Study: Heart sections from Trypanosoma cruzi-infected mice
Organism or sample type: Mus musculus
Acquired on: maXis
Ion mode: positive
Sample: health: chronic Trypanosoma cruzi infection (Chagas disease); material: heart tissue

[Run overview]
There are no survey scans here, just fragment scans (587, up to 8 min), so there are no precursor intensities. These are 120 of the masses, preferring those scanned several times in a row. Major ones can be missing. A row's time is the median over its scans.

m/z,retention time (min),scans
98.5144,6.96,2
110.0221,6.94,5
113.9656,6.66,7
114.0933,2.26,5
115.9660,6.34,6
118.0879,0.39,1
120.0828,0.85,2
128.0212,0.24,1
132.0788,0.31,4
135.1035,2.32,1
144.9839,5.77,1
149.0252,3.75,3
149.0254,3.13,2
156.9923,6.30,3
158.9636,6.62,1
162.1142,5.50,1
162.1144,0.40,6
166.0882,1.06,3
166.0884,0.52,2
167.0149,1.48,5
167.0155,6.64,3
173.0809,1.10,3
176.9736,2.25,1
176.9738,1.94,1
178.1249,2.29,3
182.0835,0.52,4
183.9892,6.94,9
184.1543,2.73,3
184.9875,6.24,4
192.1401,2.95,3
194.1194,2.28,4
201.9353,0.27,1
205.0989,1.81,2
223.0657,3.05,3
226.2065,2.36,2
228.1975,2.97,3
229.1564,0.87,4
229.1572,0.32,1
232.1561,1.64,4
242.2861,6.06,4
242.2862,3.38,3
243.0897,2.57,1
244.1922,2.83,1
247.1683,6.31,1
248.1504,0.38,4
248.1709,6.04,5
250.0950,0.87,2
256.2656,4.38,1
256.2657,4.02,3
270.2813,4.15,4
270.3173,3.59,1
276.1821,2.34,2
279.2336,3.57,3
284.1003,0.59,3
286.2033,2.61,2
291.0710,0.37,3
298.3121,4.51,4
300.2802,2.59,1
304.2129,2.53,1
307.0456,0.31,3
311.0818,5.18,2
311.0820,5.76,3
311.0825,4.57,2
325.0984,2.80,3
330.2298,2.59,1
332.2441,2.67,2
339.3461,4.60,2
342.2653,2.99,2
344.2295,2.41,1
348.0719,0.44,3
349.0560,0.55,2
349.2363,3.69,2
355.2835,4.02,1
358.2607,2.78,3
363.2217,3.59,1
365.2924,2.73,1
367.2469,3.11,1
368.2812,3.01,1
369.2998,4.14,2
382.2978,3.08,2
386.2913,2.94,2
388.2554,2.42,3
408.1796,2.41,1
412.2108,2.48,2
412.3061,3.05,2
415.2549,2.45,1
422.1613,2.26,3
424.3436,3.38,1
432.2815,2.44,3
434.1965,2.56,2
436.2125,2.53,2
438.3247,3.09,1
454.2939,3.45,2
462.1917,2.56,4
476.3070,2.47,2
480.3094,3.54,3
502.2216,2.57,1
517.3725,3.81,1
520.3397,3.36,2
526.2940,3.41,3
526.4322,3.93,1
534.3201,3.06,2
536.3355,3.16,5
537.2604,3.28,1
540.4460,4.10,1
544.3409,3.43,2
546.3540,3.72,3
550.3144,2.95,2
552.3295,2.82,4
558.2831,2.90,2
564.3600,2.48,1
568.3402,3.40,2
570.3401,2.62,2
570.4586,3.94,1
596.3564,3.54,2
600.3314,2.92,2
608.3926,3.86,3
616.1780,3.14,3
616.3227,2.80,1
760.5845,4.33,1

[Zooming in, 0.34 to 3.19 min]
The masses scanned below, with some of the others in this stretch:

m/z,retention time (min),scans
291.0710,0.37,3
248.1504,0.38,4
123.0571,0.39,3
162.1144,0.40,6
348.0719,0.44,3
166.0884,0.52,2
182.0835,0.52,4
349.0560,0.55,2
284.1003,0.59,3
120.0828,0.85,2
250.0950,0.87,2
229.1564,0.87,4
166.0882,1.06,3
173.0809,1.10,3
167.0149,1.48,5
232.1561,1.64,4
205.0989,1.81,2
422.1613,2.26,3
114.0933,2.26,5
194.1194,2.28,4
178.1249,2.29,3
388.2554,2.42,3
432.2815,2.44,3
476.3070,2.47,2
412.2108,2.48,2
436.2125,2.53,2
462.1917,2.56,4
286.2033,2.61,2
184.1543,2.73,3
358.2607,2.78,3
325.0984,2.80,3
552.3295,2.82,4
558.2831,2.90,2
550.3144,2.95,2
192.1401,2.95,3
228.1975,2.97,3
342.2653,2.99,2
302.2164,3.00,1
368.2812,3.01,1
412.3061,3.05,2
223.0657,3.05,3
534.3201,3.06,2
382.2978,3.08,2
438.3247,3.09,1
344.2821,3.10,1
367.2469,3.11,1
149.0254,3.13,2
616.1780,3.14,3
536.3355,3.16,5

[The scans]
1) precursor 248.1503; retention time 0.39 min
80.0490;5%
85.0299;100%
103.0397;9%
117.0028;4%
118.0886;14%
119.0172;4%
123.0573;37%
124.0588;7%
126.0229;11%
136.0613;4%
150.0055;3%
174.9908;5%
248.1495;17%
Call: Best ion formula, uncertain: C11H22NO5+. A better scan would help confirm this. (p = 0.87).
Fragment ions: 80.0490 C5H6N+ | 85.0299 C4H5O2+ | 103.0397 C4H7O3+ | 136.0613 C4H10NO4+ | 248.1495 C11H22NO5+ (precursor)

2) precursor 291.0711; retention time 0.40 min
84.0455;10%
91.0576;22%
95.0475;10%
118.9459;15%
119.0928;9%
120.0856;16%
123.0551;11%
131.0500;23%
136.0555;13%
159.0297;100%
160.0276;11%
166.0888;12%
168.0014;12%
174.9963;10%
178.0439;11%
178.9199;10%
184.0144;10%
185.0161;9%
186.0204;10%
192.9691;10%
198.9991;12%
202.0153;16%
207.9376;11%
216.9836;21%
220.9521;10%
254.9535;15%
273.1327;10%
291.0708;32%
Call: [M+Na]+ of C10H12N4O5; best candidate, uncertain: Inosine, O=c1nc[nH]c2c1ncn2C1OC(CO)C(O)C1O. (p = 0.69). Class: Purine nucleosides. A better scan would help confirm this.
Fragment ions: 84.0455 C4H6NO+ | 95.0475 C4H8NaO+ | 123.0551 C6H7N2O+ | 168.0014 C3H3N3NaO4+ | 185.0161 C4H6N2NaO5+ | 291.0708 C10H12N4NaO5+ (precursor)
Possible structures for C10H12N4O5 [M+Na]+ (probability): Inosine, O=c1nc[nH]c2c1ncn2C1OC(CO)C(O)C1O, p=0.69 | Allopurinol riboside, OCC1OC(n2ncc3c(O)ncnc32)C(O)C1O, p=0.04 | something else, p=0.27

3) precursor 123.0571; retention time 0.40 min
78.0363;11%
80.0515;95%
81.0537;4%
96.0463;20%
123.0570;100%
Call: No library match. No formula scored well. Precursor loses HCN to 96.0463, HNCO to 80.0515, CH3NO to 78.0363.

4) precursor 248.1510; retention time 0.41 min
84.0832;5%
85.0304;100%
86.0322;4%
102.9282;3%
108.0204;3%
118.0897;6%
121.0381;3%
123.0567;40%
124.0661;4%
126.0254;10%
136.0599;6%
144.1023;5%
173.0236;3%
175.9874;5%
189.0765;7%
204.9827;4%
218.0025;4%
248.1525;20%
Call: Composition C11H22NO5+; not identified further. A better scan would help confirm this. Much of the strong signal is not assigned to this ion.

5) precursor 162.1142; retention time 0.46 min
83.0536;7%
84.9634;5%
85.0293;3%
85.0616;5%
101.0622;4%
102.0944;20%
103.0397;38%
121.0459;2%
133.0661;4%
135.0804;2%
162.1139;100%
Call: Composition C7H16NO3+; not identified further. A better scan would help confirm this.

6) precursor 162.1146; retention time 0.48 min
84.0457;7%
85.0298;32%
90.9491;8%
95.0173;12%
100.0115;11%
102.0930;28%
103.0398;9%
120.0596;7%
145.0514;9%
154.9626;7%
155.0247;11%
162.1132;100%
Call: Best ion formula, uncertain: C7H16NO3+. (p = 0.82).
Fragment ions: 84.0457 C4H6NO+ | 85.0298 C4H5O2+ | 102.0930 C5H12NO+ (C2H4O2 lost) | 103.0398 C4H7O3+ (C3H9N lost) | 162.1132 C7H16NO3+ (precursor)

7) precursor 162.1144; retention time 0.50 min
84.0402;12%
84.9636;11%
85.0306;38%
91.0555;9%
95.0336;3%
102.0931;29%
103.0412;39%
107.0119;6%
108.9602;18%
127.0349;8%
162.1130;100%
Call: Best ion formula, uncertain: C7H16NO3+. A better scan would help confirm this.

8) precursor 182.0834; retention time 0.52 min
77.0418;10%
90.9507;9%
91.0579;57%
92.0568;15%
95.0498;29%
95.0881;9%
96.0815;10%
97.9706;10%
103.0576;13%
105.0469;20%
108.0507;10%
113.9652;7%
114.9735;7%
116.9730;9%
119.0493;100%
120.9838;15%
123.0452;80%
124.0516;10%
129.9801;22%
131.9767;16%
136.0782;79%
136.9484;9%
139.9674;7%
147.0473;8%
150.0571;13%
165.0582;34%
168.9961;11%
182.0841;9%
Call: Composition C9H12NO3+; not identified further. A better scan would help confirm this.

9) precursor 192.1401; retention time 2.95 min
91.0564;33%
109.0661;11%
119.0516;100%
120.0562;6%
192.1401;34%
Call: Composition C12H18NO+; not identified further. A better scan would help confirm this. Much of the strong signal is not assigned to this ion.

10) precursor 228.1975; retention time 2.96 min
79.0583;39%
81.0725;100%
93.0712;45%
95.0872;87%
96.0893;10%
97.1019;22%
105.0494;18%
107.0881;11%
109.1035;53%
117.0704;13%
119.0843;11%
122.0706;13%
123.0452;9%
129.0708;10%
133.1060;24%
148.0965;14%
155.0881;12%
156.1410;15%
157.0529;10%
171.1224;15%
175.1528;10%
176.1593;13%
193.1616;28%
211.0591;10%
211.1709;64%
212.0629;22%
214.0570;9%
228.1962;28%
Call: Composition C13H26NO2+; not identified further. Much of the strong signal is not assigned to this ion.

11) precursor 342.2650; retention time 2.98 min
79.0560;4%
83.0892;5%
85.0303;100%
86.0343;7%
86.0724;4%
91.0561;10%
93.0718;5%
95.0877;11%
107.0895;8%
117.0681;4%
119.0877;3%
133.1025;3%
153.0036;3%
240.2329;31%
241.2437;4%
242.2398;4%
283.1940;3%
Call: Composition C19H36NO4+; not identified further. Much of the strong signal is not assigned to this ion.

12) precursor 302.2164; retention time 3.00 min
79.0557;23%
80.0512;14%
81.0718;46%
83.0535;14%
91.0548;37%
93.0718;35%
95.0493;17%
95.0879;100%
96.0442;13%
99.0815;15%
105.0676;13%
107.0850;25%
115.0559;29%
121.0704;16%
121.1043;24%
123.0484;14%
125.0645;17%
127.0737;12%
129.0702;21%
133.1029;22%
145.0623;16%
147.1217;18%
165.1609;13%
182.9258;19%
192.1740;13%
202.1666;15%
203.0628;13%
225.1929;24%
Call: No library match. No formula scored well. Fragments with one fitting formula: 91.0548 C7H7+, 80.0512 C5H6N+, 79.0557 C6H7+. Possible markers: 91.0548 (benzyl or tropylium).

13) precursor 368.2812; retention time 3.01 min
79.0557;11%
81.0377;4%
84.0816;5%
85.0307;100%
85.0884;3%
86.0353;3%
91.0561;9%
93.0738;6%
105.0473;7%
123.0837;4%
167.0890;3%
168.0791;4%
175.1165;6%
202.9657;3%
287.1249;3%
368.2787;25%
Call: Composition C21H38NO4+; not identified further. Much of the strong signal is not assigned to this ion.

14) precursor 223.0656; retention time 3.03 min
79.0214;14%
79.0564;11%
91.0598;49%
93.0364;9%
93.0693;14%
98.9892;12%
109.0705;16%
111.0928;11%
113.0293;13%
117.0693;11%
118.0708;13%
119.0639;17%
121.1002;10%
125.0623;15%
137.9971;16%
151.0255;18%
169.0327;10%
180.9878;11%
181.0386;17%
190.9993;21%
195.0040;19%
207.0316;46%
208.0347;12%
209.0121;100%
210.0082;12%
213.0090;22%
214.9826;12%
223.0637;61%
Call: Best ion formula, uncertain: C9H19S3+. A better scan would help confirm this. Much of the strong signal is not assigned to this ion.

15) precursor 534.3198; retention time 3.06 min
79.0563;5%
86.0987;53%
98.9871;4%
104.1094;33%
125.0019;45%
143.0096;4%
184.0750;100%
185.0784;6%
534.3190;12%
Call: Likely the lipid PC 18:2 (C26H48NO8P, [M+H]+). (p = 0.70)

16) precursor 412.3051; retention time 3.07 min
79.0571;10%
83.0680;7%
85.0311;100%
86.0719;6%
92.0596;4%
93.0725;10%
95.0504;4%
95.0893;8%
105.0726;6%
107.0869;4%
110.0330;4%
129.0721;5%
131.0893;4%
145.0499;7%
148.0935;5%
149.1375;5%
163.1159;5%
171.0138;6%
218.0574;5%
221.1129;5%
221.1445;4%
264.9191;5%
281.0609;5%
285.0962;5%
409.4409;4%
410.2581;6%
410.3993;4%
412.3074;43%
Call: Best ion formula, uncertain: C23H42NO5+. Much of the strong signal is not assigned to this ion.

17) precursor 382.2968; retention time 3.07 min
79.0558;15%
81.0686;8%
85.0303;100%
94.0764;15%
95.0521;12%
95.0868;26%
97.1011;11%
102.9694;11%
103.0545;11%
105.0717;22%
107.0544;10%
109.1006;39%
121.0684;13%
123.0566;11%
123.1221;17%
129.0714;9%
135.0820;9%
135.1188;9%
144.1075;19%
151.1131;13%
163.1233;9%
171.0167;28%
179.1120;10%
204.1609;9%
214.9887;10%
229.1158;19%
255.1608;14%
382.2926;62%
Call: Best ion formula, uncertain: C22H40NO4+. Much of the strong signal is not assigned to this ion.

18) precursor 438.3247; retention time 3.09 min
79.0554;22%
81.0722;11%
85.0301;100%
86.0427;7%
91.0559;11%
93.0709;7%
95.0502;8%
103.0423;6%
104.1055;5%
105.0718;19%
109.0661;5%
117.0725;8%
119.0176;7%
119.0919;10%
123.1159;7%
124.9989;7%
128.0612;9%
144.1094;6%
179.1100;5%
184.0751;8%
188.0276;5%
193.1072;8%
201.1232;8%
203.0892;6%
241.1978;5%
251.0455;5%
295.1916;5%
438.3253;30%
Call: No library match. No formula scored well. Fragments with one fitting formula: 104.1055 C5H14NO+, 93.0709 C7H9+, 85.0301 C4H5O2+, 79.0554 C6H7+.

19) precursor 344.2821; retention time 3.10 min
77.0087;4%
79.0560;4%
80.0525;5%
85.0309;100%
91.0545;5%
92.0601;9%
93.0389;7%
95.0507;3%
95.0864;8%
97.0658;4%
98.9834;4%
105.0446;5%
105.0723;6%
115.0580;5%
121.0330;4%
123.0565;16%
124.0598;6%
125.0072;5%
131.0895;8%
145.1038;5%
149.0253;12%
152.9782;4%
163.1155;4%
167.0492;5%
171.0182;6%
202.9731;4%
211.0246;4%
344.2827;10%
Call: Composition C19H38NO4+; not identified further. A better scan would help confirm this. Much of the strong signal is not assigned to this ion.

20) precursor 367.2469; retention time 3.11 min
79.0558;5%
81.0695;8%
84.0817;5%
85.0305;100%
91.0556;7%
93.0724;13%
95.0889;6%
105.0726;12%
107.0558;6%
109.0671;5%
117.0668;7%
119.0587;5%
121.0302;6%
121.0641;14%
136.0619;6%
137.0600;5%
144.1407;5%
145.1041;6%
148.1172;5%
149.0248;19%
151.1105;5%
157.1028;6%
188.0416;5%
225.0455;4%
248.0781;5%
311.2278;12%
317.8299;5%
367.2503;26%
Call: Composition C21H35O5+; not identified further. A better scan would help confirm this. Much of the strong signal is not assigned to this ion.

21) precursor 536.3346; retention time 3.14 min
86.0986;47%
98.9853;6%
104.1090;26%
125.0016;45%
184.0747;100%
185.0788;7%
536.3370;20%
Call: Likely formula C26H50NO8P ([M+H]+, ion C26H51NO8P+). (p = 0.98). Class: Glycerophospholipids.
Fragment ions: 98.9853 H4O4P+ | 125.0016 C2H6O4P+ | 536.3370 C26H51NO8P+ (precursor)

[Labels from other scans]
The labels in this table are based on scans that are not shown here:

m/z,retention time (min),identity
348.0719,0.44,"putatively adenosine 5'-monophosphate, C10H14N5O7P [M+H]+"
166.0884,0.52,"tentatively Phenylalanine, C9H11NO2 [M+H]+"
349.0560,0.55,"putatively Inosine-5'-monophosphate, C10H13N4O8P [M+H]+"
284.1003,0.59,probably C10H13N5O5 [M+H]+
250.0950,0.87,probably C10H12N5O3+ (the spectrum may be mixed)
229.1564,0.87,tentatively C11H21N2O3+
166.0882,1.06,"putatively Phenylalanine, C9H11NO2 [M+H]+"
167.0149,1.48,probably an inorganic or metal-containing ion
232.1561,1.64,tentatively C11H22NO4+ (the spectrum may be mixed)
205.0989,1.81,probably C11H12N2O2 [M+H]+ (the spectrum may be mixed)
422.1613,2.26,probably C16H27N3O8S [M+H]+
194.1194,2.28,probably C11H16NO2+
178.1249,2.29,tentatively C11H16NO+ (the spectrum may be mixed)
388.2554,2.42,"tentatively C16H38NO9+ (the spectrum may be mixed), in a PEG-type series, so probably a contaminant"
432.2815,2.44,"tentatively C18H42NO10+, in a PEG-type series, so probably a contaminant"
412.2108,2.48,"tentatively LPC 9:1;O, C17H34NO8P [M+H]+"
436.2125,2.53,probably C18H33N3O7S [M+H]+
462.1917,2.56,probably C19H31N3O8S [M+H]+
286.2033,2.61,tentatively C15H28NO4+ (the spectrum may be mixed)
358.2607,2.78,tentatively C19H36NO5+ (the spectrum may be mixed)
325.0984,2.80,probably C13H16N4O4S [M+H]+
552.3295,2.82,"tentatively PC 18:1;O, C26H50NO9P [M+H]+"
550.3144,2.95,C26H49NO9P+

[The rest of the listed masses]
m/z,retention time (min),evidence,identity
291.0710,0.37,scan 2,"tentatively Inosine, C10H12N4O5 [M+Na]+"
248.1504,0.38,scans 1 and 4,tentatively C11H22NO5+
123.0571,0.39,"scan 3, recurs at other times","unknown (perhaps background, or a peak's tail)"
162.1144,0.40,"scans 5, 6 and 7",probably C7H16NO3+
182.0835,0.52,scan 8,probably C9H12NO3+
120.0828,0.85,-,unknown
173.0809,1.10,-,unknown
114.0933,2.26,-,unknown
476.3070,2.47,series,"probably an ethoxylated polymer, in a series 44.026 Da apart in neutral mass"
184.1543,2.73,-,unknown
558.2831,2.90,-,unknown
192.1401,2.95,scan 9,probably C12H18NO+ (the spectrum may be mixed)
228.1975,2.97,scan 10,probably C13H26NO2+ (the spectrum may be mixed)
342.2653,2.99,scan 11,probably C19H36NO4+ (the spectrum may be mixed)
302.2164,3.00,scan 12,unknown
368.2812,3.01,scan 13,probably C21H38NO4+ (the spectrum may be mixed)
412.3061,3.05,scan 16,tentatively C23H42NO5+ (the spectrum may be mixed)
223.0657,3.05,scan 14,tentatively C9H19S3+ (the spectrum may be mixed)
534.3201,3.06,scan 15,"likely PC 18:2, C26H48NO8P [M+H]+"
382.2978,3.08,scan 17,tentatively C22H40NO4+ (the spectrum may be mixed)
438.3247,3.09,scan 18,unknown
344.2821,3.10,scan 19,probably C19H38NO4+ (the spectrum may be mixed)
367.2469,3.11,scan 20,probably C21H35O5+ (the spectrum may be mixed)
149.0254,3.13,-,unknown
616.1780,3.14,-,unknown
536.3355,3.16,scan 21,probably C26H50NO8P [M+H]+